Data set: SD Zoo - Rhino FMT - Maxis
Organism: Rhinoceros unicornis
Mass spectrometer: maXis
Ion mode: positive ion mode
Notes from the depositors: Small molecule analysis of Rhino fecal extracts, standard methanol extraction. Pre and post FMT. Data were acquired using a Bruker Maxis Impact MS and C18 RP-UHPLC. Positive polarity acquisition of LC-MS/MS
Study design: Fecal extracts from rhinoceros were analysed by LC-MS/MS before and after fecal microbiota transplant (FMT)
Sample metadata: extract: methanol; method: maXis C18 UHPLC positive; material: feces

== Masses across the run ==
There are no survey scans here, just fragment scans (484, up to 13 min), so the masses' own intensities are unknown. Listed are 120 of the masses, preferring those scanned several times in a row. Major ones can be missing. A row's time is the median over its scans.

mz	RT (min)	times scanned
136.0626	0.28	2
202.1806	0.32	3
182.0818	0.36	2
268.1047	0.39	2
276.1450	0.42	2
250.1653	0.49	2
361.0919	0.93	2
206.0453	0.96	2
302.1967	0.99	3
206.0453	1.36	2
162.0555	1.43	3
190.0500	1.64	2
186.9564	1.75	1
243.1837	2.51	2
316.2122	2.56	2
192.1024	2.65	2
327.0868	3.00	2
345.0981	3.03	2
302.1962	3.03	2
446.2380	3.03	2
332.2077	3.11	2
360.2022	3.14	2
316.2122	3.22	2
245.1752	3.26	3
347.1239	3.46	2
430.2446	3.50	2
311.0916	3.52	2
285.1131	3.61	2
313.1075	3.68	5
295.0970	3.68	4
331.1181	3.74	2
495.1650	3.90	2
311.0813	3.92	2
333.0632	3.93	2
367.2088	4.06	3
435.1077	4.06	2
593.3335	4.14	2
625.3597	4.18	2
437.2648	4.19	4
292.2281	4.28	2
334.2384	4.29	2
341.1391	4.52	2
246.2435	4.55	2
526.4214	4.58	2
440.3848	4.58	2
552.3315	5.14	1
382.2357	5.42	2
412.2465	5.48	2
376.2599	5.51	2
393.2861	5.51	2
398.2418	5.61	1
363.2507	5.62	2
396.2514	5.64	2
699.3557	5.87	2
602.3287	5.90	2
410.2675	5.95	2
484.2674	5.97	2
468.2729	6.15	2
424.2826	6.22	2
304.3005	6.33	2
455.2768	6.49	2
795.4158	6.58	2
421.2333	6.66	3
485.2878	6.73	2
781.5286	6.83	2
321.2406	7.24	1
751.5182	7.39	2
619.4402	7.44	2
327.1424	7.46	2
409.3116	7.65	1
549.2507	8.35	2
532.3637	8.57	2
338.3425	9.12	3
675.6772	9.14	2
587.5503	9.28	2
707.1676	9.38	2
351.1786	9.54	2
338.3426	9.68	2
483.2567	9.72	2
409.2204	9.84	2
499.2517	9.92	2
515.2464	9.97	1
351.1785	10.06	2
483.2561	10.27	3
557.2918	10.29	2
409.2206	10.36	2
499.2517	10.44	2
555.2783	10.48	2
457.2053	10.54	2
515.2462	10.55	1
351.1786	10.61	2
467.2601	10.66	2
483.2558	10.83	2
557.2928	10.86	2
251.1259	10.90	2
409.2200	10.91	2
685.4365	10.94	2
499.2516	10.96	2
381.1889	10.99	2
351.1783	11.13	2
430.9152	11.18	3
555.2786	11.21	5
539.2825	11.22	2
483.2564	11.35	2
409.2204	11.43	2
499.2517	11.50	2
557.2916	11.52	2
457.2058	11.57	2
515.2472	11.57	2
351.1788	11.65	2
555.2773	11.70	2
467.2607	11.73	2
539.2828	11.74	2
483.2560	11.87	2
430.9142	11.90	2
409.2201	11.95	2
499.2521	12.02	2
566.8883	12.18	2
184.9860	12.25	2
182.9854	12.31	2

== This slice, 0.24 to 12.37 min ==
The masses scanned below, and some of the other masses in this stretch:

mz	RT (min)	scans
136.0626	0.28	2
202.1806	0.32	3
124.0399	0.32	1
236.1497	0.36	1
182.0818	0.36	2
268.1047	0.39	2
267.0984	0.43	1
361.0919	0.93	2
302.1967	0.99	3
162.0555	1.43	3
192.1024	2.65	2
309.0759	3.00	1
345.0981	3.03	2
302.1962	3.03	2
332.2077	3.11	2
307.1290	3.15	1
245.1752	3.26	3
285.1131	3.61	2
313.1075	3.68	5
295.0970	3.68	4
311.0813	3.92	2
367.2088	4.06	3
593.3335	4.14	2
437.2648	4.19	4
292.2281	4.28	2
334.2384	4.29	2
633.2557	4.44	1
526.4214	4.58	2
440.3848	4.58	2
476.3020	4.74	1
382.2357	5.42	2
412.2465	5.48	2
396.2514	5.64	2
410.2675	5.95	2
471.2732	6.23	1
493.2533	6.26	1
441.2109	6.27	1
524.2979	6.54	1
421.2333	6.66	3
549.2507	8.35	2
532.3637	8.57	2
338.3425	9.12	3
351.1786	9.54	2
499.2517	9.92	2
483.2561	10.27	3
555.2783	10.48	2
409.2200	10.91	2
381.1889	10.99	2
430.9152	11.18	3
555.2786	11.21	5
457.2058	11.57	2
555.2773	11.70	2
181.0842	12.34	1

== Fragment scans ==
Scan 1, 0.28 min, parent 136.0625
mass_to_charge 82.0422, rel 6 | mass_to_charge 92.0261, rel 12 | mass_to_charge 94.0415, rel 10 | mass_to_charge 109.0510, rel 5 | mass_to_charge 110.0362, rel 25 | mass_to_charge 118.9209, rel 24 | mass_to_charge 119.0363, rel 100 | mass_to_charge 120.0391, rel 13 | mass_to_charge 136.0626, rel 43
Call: Composition C5H6N5+; not identified further.
Peaks: 136.0626 = C5H6N5+ (precursor); 119.0363 = C5H3N4+ (NH3 lost); 109.0510 = C4H5N4+ (HCN lost); 94.0415 = C4H4N3+ (CH2N2 lost); 92.0261 = C4H2N3+ (CH4N2 lost)

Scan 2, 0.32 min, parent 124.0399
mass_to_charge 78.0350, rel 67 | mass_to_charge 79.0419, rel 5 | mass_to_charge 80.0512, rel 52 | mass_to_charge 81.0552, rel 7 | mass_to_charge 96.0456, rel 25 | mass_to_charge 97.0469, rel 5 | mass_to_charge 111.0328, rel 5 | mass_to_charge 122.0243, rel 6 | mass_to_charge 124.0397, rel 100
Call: Composition C6H6NO2+; not identified further.
Peaks: 124.0397 = C6H6NO2+ (precursor); 96.0456 = C5H6NO+ (CO lost); 80.0512 = C5H6N+ (CO2 lost); 78.0350 = C5H4N+ (CH2O2 lost)

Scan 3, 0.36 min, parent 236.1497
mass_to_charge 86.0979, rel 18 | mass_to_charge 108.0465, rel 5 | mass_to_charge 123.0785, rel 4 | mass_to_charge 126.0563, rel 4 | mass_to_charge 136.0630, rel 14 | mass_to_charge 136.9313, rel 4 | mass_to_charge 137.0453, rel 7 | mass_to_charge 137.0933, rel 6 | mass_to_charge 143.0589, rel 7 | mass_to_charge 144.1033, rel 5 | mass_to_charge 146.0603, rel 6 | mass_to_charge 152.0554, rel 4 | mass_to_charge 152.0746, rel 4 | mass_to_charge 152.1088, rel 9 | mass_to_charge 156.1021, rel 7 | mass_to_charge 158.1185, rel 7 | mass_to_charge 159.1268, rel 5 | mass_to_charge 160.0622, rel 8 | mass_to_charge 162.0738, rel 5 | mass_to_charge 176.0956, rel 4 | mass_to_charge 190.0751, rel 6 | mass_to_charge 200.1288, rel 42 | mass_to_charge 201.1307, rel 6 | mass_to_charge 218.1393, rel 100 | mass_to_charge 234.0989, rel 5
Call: Ion C10H22NO5+, likely [M+H]+ of C10H21NO5; structure open.
Peaks: 218.1393 = C10H20NO4+ (H2O lost); 200.1288 = C10H18NO3+ (2 H2O lost); 158.1185 = C8H16NO2+ (C2H6O3 lost); 156.1021 = C8H14NO2+; 152.1088 = C9H14NO+; 152.0554 = C4H10NO5+ (C6H12 lost); 144.1033 = C7H14NO2+ (C3H8O3 lost); 137.0453 = C4H9O5+ (C6H13N lost); 126.0563 = C6H8NO2+; 108.0465 = C6H6NO+; 86.0979 = C5H12N+ (C5H10O5 lost)

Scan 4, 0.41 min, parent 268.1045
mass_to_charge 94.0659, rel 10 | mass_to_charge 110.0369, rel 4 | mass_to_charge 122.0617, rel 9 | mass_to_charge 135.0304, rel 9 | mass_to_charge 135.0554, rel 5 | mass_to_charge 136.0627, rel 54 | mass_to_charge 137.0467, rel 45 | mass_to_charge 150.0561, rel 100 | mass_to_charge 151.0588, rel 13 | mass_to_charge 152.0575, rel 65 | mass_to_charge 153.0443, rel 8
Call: Ion C10H14N5O4+, likely [M+H]+ of C10H13N5O4; structure open. Class: Purine nucleosides.
Peaks: 152.0575 = C5H6N5O+ (C5H8O3 lost); 150.0561 = C8H8NO2+ (C2H6N4O2 lost); 137.0467 = C5H5N4O+ (C5H9NO3 lost); 136.0627 = C5H6N5+ (C5H8O4 lost); 135.0554 = C7H7N2O+ (C3H7N3O3 lost); 135.0304 = C5H3N4O+ (C5H11NO3 lost); 122.0617 = C7H8NO+ (C3H6N4O3 lost); 94.0659 = C6H8N+ (C4H6N4O4 lost)

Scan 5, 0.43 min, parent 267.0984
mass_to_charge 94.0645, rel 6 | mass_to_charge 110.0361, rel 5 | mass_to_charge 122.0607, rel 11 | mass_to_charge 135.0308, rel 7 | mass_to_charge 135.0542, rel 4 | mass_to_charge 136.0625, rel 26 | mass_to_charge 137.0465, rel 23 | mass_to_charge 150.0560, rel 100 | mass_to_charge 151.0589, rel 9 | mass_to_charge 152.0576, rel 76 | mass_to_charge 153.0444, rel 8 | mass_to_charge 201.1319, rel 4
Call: Tentative formulas, best first: C12H15N2O5+ 0.78. The first would be C12H14N2O5 as [M+H]+. Assuming C12H15N2O5+: fragment formulas: 152.0576 C4H10NO5+, 150.0560 C8H8NO2+, 137.0465 C4H9O5+, 136.0625 C4H10NO4+, 135.0308 C4H7O5+, 122.0607 C7H8NO+, 94.0645 C6H8N+.

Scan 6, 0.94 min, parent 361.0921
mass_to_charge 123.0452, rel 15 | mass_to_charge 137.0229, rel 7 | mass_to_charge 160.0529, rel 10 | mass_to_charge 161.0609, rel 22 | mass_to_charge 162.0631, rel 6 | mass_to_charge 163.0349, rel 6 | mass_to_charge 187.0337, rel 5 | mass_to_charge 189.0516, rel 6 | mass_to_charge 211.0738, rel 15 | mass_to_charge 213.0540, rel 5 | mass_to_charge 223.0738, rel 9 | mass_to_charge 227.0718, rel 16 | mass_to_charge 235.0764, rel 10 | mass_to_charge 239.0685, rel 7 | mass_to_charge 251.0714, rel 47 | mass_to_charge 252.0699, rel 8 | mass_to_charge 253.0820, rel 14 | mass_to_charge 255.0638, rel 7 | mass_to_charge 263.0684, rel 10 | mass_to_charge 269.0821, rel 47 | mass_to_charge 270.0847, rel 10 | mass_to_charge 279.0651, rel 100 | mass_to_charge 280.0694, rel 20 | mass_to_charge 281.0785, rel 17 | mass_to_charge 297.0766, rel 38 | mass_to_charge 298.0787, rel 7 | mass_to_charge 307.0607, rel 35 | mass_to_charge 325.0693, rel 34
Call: Ion C18H17O8+, likely [M+H]+ of C18H16O8; structure open.
Peaks: 307.0607 = C18H11O5+ (3 H2O lost); 297.0766 = C17H13O5+ (CH2O2 + H2O lost); 279.0651 = C17H11O4+; 269.0821 = C16H13O4+ (C2H4O4 lost); 251.0714 = C16H11O3+ (C2H6O5 lost); 235.0764 = C16H11O2+ (C2H6O6 lost); 227.0718 = C14H11O3+ (C4H6O5 lost); 161.0609 = C10H9O2+; 137.0229 = C7H5O3+

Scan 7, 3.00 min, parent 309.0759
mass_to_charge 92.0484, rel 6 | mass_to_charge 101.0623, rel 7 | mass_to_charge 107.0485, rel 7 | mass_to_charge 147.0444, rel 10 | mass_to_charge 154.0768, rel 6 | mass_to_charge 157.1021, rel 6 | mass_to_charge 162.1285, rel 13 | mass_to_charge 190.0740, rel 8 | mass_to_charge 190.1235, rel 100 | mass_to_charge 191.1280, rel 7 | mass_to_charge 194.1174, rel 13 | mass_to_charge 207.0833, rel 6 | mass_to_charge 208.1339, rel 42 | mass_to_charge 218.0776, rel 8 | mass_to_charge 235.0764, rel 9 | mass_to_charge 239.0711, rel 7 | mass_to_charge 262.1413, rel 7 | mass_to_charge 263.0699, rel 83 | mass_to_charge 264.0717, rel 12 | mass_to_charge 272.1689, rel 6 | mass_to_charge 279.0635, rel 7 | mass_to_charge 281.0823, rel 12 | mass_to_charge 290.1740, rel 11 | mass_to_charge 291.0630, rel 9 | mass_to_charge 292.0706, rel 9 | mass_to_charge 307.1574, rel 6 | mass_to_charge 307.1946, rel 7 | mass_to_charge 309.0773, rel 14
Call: Tentative composition C18H13O5+.

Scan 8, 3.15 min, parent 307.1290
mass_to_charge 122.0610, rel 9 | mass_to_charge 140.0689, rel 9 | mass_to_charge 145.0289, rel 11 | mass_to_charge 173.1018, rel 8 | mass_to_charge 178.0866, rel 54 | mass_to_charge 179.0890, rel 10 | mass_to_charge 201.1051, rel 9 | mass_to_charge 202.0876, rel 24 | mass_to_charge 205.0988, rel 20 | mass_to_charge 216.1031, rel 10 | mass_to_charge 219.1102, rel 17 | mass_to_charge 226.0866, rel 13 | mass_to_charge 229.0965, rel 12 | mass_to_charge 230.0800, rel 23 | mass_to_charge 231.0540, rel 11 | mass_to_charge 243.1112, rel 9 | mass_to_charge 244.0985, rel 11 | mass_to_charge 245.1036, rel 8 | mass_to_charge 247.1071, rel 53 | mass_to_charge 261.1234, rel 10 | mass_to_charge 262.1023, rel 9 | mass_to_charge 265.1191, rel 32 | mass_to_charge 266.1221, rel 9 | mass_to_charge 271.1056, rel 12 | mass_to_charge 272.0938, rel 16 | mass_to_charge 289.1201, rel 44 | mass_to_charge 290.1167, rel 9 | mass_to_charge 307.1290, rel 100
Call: Composition C15H19N2O5+; not identified further.
Peaks: 307.1290 = C15H19N2O5+ (precursor); 289.1201 = C15H17N2O4+ (H2O lost); 272.0938 = C15H14NO4+ (H2O + NH3 lost); 265.1191 = C13H17N2O4+ (C2H2O lost); 261.1234 = C14H17N2O3+ (CH2O2 lost); 247.1071 = C13H15N2O3+ (C2H4O2 lost); 244.0985 = C14H14NO3+ (CH5NO2 lost); 226.0866 = C14H12NO2+; 216.1031 = C13H14NO2+ (C2H5NO3 lost); 205.0988 = C11H13N2O2+ (C4H6O3 lost); 202.0876 = C12H12NO2+ (C3H7NO3 lost); 201.1051 = C12H13N2O+ (C3H6O4 lost); 178.0866 = C10H12NO2+ (C5H7NO3 lost); 145.0289 = C9H5O2+ (C6H14N2O3 lost); 122.0610 = C7H8NO+ (C8H11NO4 lost)

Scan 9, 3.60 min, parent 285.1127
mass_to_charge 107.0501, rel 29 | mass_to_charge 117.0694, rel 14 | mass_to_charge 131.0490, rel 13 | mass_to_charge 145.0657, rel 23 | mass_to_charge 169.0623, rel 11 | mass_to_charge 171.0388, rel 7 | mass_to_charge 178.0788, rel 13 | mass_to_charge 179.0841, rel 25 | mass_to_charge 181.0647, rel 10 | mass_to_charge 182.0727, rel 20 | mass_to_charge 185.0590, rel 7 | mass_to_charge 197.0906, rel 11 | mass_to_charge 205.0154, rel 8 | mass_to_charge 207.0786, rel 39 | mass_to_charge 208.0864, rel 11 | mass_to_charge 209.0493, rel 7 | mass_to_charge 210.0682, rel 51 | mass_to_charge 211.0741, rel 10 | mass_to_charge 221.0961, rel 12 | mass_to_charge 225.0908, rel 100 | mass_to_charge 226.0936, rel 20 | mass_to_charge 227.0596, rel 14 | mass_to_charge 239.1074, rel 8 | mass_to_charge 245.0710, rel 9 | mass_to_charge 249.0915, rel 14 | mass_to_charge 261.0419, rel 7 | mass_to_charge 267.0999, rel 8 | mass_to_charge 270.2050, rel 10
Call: Ion C17H17O4+, likely [M+H]+ of C17H16O4; structure open.
Peaks: 249.0915 = C17H13O2+ (2 H2O lost); 239.1074 = C16H15O2+ (CH2O2 lost); 225.0908 = C15H13O2+ (C2H4O2 lost); 221.0961 = C16H13O+ (CH2O2 + H2O lost); 181.0647 = C13H9O+ (C4H8O3 lost); 145.0657 = C10H9O+ (C7H8O3 lost); 131.0490 = C9H7O+ (C8H10O3 lost); 117.0694 = C9H9+ (C8H8O4 lost); 107.0501 = C7H7O+ (C10H10O3 lost)

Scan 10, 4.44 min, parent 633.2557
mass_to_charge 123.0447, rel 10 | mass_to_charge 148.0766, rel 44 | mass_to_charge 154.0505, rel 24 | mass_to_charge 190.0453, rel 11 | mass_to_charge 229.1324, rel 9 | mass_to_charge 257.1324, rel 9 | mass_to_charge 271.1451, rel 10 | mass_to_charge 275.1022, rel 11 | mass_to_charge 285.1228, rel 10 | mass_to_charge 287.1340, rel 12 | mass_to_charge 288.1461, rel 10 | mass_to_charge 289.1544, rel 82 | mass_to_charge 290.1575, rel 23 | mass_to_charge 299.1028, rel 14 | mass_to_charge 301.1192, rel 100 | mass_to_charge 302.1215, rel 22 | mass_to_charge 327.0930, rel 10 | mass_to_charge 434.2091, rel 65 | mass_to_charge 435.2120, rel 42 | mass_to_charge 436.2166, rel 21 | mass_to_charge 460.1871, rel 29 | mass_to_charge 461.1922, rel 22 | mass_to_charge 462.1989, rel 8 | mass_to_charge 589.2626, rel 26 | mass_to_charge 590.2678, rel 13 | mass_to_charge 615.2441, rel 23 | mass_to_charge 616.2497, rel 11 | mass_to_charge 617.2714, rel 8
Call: Ion C33H37N4O9+, likely [M+H]+ of C33H36N4O9; structure open.
Peaks: 615.2441 = C33H35N4O8+ (H2O lost); 436.2166 = C26H30NO5+ (C7H7N3O4 lost); 434.2091 = C25H28N3O4+ (C8H9NO5 lost); 301.1192 = C16H17N2O4+; 288.1461 = C13H22NO6+; 271.1451 = C16H19N2O2+; 154.0505 = C7H8NO3+; 148.0766 = C9H10NO+

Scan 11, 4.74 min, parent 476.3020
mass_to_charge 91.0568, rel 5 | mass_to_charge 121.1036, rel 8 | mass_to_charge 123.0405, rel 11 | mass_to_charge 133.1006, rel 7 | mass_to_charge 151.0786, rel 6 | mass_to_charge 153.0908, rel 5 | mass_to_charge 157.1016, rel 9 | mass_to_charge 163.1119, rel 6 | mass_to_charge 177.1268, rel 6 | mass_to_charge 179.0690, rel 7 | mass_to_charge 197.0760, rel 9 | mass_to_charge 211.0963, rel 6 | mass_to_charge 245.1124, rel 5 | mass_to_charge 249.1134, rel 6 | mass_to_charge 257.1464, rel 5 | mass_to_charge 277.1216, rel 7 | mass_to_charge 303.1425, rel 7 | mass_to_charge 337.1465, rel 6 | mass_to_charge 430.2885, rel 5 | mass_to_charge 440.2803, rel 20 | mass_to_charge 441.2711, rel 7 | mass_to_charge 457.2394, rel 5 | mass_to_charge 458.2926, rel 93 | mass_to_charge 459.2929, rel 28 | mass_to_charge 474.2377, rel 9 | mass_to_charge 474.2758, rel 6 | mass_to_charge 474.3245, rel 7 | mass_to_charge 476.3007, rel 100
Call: Composition C27H42NO6+; not identified further.
Peaks: 476.3007 = C27H42NO6+ (precursor); 458.2926 = C27H40NO5+ (H2O lost); 440.2803 = C27H38NO4+ (2 H2O lost); 249.1134 = C14H17O4+; 211.0963 = C11H15O4+; 163.1119 = C11H15O+; 157.1016 = C12H13+; 153.0908 = C9H13O2+; 133.1006 = C10H13+

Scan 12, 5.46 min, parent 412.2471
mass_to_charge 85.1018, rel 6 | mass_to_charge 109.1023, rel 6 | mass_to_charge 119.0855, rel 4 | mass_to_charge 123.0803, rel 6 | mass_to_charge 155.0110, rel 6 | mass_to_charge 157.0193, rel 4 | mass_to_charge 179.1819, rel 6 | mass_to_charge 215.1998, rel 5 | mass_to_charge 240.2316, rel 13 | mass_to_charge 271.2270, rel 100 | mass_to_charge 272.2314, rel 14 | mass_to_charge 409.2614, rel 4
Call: Level 3: LPE 13:0 | C18H38NO7P | [M+H]+.
Peaks: 271.2270 = C16H31O3+ (C2H8NO4P lost); 240.2316 = C15H30NO+ (C3H9O6P lost); 179.1819 = C13H23+; 155.0110 = C3H8O5P+; 123.0803 = C8H11O+; 119.0855 = C9H11+; 109.1023 = C8H13+; 85.1018 = C6H13+

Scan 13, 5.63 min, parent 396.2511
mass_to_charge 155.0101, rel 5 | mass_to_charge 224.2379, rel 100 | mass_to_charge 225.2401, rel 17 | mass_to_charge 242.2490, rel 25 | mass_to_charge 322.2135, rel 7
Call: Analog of LPE O-16:1; mass difference -42.0470, -C3H6. (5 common, 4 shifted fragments) Ion C18H39NO6P+, neutral C18H38NO6P. Suggests C3H6 fewer (shorter chain). The formula is firmer than the structure.
Peaks: 322.2135 = C15H33NO4P+ (C3H6O2 lost); 242.2490 = C15H32NO+ (C3H7O5P lost); 224.2379 = C15H30N+ (C3H9O6P lost); 155.0101 = C3H8O5P+

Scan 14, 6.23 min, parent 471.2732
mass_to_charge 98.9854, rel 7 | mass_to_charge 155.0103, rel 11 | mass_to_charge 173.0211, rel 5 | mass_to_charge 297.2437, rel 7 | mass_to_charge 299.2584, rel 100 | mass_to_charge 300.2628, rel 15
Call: [M+H]+ of LPG 15:0, C21H43O9P.
Peaks: 299.2584 = C18H35O3+ (C3H9O6P lost); 297.2437 = C18H33O3+; 173.0211 = C3H10O6P+; 155.0103 = C3H8O5P+; 98.9854 = H4O4P+

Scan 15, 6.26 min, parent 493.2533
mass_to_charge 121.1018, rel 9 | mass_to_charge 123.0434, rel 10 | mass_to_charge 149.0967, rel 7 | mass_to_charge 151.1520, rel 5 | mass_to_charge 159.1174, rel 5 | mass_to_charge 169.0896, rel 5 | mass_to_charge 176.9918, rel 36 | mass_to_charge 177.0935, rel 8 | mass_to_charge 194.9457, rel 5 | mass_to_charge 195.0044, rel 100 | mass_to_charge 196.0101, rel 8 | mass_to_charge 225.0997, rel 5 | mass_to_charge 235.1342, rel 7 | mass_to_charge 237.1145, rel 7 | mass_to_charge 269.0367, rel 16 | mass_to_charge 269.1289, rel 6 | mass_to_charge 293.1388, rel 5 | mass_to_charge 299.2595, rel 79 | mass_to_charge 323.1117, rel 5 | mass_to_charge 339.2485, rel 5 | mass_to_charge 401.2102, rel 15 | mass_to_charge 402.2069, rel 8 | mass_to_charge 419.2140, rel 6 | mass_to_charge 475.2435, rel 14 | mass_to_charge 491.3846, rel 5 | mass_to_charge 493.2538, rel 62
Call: Appears at about the same time as scan 14, and the two masses fit one molecule, C21H43O9P, as [M+H]+ there and [M+Na]+ here. [M+Na]+ of LPG 15:0, C21H43O9P.
Peaks: 493.2538 = C21H43NaO9P+ (precursor); 475.2435 = C21H41NaO8P+ (H2O lost); 299.2595 = C18H35O3+ (C3H8NaO6P lost); 269.1289 = C12H23NaO3P+; 235.1342 = C14H19O3+; 195.0044 = C3H9NaO6P+; 177.0935 = C11H13O2+; 159.1174 = C12H15+; 149.0967 = C10H13O+; 121.1018 = C9H13+

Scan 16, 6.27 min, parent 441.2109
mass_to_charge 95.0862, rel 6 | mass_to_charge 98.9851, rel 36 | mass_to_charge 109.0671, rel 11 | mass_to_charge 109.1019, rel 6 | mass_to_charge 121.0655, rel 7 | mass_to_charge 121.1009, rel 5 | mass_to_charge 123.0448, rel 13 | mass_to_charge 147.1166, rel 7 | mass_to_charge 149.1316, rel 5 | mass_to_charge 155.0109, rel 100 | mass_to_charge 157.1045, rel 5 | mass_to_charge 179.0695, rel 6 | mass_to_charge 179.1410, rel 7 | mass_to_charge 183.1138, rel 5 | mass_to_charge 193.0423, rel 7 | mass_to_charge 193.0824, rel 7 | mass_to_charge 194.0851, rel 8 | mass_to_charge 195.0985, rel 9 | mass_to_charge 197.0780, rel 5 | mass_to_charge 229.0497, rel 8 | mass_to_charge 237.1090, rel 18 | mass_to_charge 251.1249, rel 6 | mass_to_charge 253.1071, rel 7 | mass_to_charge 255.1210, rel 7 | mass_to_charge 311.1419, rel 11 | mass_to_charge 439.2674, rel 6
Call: Fragments with one fitting formula: 109.1019 C8H13+, 95.0862 C7H11+.

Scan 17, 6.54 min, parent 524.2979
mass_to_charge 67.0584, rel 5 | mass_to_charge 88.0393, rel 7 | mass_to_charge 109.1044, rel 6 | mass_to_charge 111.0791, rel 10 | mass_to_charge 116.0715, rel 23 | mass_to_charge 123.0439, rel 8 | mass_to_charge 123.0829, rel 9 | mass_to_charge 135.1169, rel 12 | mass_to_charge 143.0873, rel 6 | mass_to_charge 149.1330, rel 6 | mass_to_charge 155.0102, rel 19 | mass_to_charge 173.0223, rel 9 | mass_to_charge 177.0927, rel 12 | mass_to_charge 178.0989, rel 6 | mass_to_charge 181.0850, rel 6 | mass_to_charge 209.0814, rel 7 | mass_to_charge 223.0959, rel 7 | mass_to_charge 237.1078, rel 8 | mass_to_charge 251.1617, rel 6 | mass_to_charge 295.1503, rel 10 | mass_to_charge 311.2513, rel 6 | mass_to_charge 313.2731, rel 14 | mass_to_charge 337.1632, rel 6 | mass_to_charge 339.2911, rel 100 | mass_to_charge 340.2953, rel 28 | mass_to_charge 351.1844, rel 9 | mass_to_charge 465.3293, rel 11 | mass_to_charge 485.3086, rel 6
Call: Probably LPS 18:1, C24H46NO9P, as [M+H]+.
Peaks: 339.2911 = C21H39O3+ (C3H8NO6P lost); 313.2731 = C19H37O3+; 209.0814 = C11H13O4+; 177.0927 = C11H13O2+; 173.0223 = C3H10O6P+; 155.0102 = C3H8O5P+; 149.1330 = C11H17+; 143.0873 = C11H11+; 135.1169 = C10H15+; 116.0715 = C5H10NO2+; 88.0393 = C3H6NO2+

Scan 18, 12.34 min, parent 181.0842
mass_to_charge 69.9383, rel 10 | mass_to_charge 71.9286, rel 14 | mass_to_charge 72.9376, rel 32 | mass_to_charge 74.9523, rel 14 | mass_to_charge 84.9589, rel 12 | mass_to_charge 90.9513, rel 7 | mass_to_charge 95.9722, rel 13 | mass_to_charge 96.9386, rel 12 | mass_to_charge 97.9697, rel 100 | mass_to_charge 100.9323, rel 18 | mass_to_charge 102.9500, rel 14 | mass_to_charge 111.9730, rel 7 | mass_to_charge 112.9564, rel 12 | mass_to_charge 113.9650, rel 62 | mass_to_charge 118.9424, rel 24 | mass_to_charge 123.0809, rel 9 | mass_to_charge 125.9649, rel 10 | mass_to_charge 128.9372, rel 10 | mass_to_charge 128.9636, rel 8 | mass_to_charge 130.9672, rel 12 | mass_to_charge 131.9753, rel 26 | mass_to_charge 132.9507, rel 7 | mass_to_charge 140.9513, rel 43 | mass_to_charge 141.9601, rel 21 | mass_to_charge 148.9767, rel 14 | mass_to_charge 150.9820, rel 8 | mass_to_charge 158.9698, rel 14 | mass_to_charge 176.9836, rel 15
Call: Likely inorganic or metal-containing ion.

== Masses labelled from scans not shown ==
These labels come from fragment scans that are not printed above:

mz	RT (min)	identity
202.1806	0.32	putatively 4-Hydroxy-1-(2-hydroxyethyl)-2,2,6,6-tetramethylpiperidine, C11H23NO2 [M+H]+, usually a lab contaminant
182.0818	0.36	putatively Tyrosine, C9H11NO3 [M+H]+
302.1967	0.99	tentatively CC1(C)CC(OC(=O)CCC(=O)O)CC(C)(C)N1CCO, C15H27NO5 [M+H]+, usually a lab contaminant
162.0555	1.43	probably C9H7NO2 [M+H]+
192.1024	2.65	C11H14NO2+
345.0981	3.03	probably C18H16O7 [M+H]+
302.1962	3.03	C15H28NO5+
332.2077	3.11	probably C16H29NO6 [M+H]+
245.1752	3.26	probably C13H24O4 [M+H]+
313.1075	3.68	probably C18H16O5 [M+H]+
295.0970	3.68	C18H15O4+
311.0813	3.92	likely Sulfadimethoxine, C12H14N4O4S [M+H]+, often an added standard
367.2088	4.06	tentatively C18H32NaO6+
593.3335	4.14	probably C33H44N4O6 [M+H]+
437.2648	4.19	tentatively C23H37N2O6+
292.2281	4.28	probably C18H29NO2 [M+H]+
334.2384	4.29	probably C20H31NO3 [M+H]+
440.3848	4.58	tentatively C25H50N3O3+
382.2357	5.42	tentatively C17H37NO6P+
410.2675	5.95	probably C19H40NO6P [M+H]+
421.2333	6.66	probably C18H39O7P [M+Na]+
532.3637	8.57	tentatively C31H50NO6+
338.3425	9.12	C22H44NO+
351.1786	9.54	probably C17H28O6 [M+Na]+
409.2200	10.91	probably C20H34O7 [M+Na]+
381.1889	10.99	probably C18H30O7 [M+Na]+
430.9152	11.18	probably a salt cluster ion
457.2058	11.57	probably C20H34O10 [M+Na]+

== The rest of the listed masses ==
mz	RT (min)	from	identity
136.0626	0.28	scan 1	C5H6N5+
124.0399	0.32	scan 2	C6H6NO2+
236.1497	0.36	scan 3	probably C10H21NO5 [M+H]+
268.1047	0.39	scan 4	probably C10H13N5O4 [M+H]+
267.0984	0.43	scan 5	unassigned
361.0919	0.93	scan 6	probably C18H16O8 [M+H]+
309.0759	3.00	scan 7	tentatively C18H13O5+
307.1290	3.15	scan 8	C15H19N2O5+
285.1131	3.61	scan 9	probably C17H16O4 [M+H]+
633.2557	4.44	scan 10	probably C33H36N4O9 [M+H]+
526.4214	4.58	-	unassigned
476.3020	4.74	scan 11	C27H42NO6+
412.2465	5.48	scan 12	LPE 13:0, C18H38NO7P [M+H]+
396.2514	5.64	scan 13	C18H39NO6P+
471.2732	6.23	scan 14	LPG 15:0, C21H43O9P [M+H]+
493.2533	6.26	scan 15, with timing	probably [M+Na]+ of the molecule that gives 471.2732 (LPG 15:0)
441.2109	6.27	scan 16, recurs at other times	unassigned (perhaps background, or a peak's tail)
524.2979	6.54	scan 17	likely LPS 18:1, C24H46NO9P [M+H]+
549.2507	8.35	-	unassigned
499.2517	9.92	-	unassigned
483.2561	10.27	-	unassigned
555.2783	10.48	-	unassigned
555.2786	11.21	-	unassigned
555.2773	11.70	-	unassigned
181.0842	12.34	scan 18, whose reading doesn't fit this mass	unassigned

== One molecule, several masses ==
- At 6.23 min, 2 masses probably come from one molecule, LPG 15:0 (C21H43O9P): 471.2732 [M+H]+ and 493.2533 [M+Na]+.